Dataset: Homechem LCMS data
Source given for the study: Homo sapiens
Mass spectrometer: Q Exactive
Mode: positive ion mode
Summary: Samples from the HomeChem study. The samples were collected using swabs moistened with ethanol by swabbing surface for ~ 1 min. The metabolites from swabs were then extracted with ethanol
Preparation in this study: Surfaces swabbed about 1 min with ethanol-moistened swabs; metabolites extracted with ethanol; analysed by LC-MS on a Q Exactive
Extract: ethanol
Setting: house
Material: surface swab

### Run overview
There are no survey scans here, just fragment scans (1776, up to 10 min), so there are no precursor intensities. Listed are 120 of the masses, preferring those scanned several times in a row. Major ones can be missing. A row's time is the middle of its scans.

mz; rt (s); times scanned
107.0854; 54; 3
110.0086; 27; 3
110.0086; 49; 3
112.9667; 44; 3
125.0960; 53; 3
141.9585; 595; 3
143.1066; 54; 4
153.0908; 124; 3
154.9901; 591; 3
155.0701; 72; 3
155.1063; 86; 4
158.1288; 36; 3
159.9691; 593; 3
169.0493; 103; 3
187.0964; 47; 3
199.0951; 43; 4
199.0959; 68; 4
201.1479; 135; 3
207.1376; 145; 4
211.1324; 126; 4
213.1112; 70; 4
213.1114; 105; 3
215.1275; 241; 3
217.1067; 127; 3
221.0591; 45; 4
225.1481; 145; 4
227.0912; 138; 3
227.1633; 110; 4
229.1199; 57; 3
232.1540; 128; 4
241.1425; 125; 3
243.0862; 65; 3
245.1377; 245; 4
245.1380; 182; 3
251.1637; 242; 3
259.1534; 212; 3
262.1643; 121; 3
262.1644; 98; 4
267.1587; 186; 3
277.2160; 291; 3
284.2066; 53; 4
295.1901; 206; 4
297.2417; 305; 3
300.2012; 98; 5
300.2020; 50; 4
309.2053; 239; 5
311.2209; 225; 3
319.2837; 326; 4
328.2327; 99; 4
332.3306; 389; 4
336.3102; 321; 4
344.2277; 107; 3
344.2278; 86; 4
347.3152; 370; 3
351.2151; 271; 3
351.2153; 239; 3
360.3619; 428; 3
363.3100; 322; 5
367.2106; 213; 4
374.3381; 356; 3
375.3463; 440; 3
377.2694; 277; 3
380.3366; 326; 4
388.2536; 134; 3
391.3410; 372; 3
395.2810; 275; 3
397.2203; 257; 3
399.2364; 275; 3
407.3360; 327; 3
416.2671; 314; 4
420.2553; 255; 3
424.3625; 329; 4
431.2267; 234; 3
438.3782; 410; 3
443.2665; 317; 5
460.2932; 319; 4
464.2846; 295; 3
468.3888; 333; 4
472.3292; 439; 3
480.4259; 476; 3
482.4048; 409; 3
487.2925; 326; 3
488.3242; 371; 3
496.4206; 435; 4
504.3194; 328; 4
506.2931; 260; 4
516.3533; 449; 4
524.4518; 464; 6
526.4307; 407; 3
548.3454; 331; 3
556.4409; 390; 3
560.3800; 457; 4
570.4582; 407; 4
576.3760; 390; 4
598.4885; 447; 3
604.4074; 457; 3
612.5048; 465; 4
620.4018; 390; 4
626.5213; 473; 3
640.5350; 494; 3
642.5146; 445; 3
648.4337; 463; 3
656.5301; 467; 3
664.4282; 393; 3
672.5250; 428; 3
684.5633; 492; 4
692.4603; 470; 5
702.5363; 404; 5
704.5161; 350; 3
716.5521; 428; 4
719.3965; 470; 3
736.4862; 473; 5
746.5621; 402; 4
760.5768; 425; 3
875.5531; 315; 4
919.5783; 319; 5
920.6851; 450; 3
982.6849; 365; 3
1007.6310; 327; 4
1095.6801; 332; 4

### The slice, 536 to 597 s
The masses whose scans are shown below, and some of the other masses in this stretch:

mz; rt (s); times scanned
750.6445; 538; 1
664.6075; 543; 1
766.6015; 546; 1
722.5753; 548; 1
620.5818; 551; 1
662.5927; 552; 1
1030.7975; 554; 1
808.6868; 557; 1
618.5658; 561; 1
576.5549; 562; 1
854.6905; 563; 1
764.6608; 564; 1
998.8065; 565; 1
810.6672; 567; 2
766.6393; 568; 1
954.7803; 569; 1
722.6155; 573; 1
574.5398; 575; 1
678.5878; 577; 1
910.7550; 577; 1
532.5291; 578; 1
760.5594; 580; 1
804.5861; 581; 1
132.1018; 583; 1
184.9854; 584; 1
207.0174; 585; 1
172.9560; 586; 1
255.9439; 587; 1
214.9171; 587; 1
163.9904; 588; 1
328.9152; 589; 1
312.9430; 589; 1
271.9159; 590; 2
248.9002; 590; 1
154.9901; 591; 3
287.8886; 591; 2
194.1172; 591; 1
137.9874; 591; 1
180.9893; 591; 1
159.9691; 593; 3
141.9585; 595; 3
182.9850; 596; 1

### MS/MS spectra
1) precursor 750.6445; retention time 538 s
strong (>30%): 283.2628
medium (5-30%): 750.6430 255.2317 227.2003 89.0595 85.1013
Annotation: Ranked ion formulas (unconfirmed): C42H88NO9+, score 0.75. If right, neutral C42H87NO9, [M+H]+. Under C42H88NO9+: fragments: 283.2628 C18H35O2+, 255.2317 C16H31O2+, 227.2003 C14H27O2+, 85.1013 C6H13+. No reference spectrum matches.

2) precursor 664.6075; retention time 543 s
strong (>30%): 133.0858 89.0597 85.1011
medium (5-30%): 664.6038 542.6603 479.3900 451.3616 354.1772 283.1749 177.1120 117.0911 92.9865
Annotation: Tentative composition C38H82NO7+.
Possible structures for C38H78O7 [M+NH4]+ (probability): CCCCCCCCCCCCCOCCOCCOCCOCCOCCOCCOCCCCCCCCCCCCC 0.13; CCCCCCCCCCCCCCCCCCCCCCCCCCOCCOCCOCCOCCOCCOCCO (in silico) 0.06; none of these 0.81
Fragment ions: 85.1011: C6H13+; 117.0911: C6H13O2+; 283.1749: C12H27O7+; 451.3616: C24H51O7+; 664.6038: precursor

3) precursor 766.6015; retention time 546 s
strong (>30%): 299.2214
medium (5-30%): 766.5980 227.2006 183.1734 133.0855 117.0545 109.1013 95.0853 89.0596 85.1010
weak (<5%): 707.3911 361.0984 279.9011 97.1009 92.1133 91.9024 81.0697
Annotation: Small ions: 133.0855 C6H13O3+, 117.0545 C5H9O3+, 109.1013 C8H13+, 95.0853 C7H11+, 89.0596 C4H9O2+, 85.1010 C6H13+. No formula scored well. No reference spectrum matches.

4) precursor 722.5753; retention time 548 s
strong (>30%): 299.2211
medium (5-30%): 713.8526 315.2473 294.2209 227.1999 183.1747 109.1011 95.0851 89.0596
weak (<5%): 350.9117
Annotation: Small ions: 109.1011 C8H13+, 95.0851 C7H11+, 89.0596 C4H9O2+. Ranked ion formulas (unconfirmed): C39H80NO10+, score 0.17. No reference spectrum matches.

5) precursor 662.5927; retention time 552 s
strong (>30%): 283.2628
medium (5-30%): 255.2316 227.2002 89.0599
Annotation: Ranked ion formulas (unconfirmed): C38H80NO7+, score 0.88. Under C38H80NO7+: peaks explained: 283.2628 C18H35O2+, 255.2316 C16H31O2+, 227.2002 C14H27O2+. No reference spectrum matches.

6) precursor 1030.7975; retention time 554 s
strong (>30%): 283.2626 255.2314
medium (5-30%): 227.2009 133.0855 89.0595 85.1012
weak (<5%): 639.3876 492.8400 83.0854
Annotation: Small ions: 133.0855 C6H13O3+, 89.0595 C4H9O2+, 85.1012 C6H13+. No formula scored well. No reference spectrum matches.

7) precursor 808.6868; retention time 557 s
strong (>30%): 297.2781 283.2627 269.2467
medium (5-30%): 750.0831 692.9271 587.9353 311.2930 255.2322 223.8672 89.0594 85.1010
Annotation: Small ions: 89.0594 C4H9O2+, 85.1010 C6H13+. Possible markers: 89.0594 (polyethylene glycol unit). No formula scored well. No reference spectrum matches.

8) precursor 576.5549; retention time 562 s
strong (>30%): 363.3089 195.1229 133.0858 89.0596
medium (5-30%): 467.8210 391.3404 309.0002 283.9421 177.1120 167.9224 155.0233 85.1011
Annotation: Ion C34H74NO5+, likely [M+NH4]+ of C34H70O5; structure open.
Possible structures for C34H70O5 [M+NH4]+ (probability): CCCCCCCCCCCCCCCCCCCCCCCCCCOCCOCCOCCOCCO (in silico) 0.17; CCCCCCCCCCCCCOCCOCCOCCOCCOCCCCCCCCCCCCC 0.07; none of these 0.76
Fragment ions: 85.1011: C6H13+; 195.1229: C8H19O5+; 363.3089: C20H43O5+; 391.3404: C22H47O5+ loss of C12H27N

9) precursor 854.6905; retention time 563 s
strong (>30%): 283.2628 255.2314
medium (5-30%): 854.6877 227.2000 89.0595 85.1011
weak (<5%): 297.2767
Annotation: Ion C46H96NO12+, likely [M+NH4]+ of C46H92O12; structure open. Likely class: Fatty Acyls.
Possible structures for C46H92O12 [M+NH4]+ (probability): CCCCCCCCCCCCCC(=O)OCCOCCOCCOCCOCCOCCOCCOCCOCCOCCOCCCCCCCCCCCC (in silico) 0.15; CCCCCCCCCCCCCCOCCOCCOCCOCCOCCOCCOCCOCCOCCOCCOC(=O)CCCCCCCCCCC (in silico) 0.06; none of these 0.79
Fragment ions: 85.1011: C6H13+; 227.2000: C14H27O2+; 255.2314: C16H31O2+; 283.2628: C18H35O2+; 854.6877: precursor

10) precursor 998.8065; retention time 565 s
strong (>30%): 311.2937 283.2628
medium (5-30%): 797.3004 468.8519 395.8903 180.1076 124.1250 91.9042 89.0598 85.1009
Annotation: Small ions: 89.0598 C4H9O2+, 85.1009 C6H13+. No formula scored well. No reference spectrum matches.

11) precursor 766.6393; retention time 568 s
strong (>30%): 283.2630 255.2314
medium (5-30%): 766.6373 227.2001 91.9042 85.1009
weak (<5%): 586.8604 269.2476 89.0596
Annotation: Tentative composition C42H88NO10+.
Possible structures for C42H84O10 [M+NH4]+ (probability): CCCCCCCCCCCCCC(=O)OCCOCCOCCOCCOCCOCCOCCOCCOCCCCCCCCCCCC (in silico) 0.14; CCCCCCCCCCCCCCOCCOCCOCCOCCOCCOCCOCCOCCOC(=O)CCCCCCCCCCC (in silico) 0.03; none of these 0.83
Fragment ions: 85.1009: C6H13+; 227.2001: C14H27O2+; 255.2314: C16H31O2+; 283.2630: C18H35O2+; 766.6373: precursor

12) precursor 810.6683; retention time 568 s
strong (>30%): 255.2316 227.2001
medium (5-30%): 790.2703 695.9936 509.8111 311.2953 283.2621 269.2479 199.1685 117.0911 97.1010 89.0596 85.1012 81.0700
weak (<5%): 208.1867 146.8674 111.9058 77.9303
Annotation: Ion C44H92NO11+, likely [M+NH4]+ of C44H88O11; structure open. This scan alone may not settle the call.
Possible structures for C44H88O11 [M+NH4]+ (probability): CCCCCCCCCCCCCC(=O)OCCOCCOCCOCCOCCOCCOCCOCCOCCOCCCCCCCCCCCC (in silico) 0.10; CCCCCCCCCCCCCCOCCOCCOCCOCCOCCOCCOCCOCCOCCOC(=O)CCCCCCCCCCC (in silico) 0.05; none of these 0.85
Fragment ions: 81.0700: C6H9+; 85.1012: C6H13+; 97.1010: C7H13+; 117.0911: C6H13O2+; 199.1685: C12H23O2+; 227.2001: C14H27O2+; 255.2316: C16H31O2+; 269.2479: C17H33O2+; 283.2621: C18H35O2+

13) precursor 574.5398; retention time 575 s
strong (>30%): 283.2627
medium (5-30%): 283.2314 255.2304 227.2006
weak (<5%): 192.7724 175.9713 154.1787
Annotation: Ion C34H72NO5+, likely [M+NH4]+ of C34H68O5; structure open.
Fragment ions: 227.2006: C14H27O2+; 283.2627: C18H35O2+

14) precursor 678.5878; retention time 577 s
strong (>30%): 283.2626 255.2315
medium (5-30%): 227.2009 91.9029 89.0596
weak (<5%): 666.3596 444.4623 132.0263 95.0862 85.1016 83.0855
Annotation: Ranked ion formulas (unconfirmed): C38H80NO8+, score 0.76. Under C38H80NO8+: fragments: 283.2626 C18H35O2+, 255.2315 C16H31O2+, 227.2009 C14H27O2+, 85.1016 C6H13+. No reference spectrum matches.

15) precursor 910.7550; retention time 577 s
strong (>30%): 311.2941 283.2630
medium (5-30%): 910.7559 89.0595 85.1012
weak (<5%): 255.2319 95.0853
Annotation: Small ions: 89.0595 C4H9O2+, 85.1012 C6H13+. No formula scored well. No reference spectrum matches.

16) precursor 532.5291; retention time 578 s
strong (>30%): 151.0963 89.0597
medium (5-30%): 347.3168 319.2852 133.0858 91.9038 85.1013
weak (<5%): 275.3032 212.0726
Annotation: Ion C32H70NO4+, likely [M+NH4]+ of C32H66O4; structure open. Likely class: Organooxygen compounds.
Possible structures for C32H66O4 [M+NH4]+ (probability): 2-[2-(2-hexacosoxyethoxy)ethoxy]ethanol, CCCCCCCCCCCCCCCCCCCCCCCCCCOCCOCCOCCO 0.51; 1-[2-[2-(2-tridecoxyethoxy)ethoxy]ethoxy]tridecane, CCCCCCCCCCCCCOCCOCCOCCOCCCCCCCCCCCCC 0.06; none of these 0.43
Fragment ions: 85.1013: C6H13+; 151.0963: C6H15O4+

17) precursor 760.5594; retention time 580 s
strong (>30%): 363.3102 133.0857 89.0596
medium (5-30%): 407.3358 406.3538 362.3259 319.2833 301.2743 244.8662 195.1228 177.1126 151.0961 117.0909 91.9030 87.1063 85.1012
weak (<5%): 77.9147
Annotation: Small ions: 151.0961 C6H15O4+, 133.0857 C6H13O3+, 117.0909 C6H13O2+, 89.0596 C4H9O2+, 85.1012 C6H13+. Possible markers: 133.0857 (polyethylene glycol unit), 89.0596 (polyethylene glycol unit). No formula scored well. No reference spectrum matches.

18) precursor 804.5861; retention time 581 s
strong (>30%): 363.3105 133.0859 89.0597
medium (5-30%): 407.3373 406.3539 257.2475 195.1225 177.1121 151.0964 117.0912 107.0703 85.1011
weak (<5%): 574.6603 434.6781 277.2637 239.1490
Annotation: Small ions: 151.0964 C6H15O4+, 133.0859 C6H13O3+, 117.0912 C6H13O2+, 107.0703 C4H11O3+, 89.0597 C4H9O2+, 85.1011 C6H13+. Possible markers: 133.0859 (polyethylene glycol unit), 89.0597 (polyethylene glycol unit). No formula scored well. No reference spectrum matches.

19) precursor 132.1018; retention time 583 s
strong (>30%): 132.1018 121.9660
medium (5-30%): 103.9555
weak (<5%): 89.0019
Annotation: Ion formula C6H14NO2+; adduct and structure open. Some main peaks are unassigned, so the spectrum may be mixed.

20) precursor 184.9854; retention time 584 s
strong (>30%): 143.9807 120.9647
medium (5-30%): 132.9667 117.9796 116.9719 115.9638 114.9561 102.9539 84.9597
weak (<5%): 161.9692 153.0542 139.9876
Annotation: Likely inorganic or metal-containing ion. This scan alone may not settle the call.

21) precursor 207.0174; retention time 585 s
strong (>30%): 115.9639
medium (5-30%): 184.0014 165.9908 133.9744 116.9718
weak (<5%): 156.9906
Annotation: Likely inorganic or metal-containing ion. This scan alone may not settle the call.

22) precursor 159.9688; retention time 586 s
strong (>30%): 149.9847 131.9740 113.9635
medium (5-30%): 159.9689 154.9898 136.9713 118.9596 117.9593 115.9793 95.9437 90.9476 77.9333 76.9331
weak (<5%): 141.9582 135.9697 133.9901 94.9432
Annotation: Likely inorganic or metal-containing ion.

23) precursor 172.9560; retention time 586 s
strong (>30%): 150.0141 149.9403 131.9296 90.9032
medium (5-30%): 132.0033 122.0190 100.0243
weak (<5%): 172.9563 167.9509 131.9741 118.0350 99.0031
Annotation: Likely inorganic or metal-containing ion.

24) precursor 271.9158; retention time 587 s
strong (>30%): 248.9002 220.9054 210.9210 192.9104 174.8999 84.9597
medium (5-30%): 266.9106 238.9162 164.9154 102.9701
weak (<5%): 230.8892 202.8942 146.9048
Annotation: Likely inorganic or metal-containing ion.

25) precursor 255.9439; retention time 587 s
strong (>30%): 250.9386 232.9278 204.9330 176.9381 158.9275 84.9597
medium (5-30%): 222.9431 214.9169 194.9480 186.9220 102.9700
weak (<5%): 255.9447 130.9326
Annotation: Likely inorganic or metal-containing ion.

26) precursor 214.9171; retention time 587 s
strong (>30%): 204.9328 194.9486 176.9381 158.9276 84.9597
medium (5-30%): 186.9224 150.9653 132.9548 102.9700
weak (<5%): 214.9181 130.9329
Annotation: Likely inorganic or metal-containing ion.

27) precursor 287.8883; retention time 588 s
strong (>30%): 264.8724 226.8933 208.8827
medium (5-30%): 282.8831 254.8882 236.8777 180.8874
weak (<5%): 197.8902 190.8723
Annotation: Likely inorganic or metal-containing ion.

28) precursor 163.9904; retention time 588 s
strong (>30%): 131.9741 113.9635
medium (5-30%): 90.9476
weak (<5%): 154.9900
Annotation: Likely inorganic or metal-containing ion.

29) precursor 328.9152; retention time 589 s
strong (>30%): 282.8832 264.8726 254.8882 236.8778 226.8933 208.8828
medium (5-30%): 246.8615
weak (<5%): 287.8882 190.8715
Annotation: Likely inorganic or metal-containing ion.

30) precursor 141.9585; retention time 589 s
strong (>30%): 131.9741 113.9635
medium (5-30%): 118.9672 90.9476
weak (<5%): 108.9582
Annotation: Likely inorganic or metal-containing ion.

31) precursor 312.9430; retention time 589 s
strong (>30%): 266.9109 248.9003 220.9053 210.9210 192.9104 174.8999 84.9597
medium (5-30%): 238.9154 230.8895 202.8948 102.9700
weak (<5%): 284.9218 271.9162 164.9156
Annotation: Likely inorganic or metal-containing ion.

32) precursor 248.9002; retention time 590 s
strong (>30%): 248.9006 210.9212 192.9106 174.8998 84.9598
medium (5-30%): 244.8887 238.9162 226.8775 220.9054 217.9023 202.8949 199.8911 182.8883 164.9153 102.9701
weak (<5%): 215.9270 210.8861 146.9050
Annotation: Likely inorganic or metal-containing ion.

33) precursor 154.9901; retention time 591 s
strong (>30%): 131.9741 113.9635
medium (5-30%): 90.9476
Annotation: Likely inorganic or metal-containing ion.

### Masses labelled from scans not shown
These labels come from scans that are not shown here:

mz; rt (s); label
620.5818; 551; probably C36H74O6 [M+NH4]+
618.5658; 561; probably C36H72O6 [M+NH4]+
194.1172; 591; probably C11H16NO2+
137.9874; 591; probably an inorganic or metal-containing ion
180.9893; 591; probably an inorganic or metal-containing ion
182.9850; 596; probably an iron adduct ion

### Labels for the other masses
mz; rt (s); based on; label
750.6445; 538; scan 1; unassigned
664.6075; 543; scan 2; tentatively C38H82NO7+
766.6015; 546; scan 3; unassigned
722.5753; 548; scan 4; unassigned
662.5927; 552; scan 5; unassigned
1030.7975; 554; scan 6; unassigned
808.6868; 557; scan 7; unassigned
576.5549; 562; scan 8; probably C34H70O5 [M+NH4]+
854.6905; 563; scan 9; probably C46H92O12 [M+NH4]+
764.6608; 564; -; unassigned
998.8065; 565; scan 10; unassigned
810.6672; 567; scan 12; probably C44H88O11 [M+NH4]+
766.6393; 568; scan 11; tentatively C42H88NO10+
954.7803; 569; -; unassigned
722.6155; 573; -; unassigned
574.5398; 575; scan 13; probably C34H68O5 [M+NH4]+
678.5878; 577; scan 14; unassigned
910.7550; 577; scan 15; unassigned
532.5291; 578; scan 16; probably C32H66O4 [M+NH4]+
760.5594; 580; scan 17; unassigned
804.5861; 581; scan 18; unassigned
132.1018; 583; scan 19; probably C6H14NO2+ (the spectrum may be mixed)
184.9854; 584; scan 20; probably an inorganic or metal-containing ion
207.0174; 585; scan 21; probably an inorganic or metal-containing ion
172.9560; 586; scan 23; probably an inorganic or metal-containing ion
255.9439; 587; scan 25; probably an inorganic or metal-containing ion
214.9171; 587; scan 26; probably an inorganic or metal-containing ion
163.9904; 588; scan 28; probably an inorganic or metal-containing ion
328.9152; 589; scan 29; probably an inorganic or metal-containing ion
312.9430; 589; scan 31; probably an inorganic or metal-containing ion
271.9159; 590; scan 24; probably an inorganic or metal-containing ion
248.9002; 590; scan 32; probably an inorganic or metal-containing ion
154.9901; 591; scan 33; probably an inorganic or metal-containing ion
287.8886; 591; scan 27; probably an inorganic or metal-containing ion
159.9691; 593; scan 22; probably an inorganic or metal-containing ion
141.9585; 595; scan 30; probably an inorganic or metal-containing ion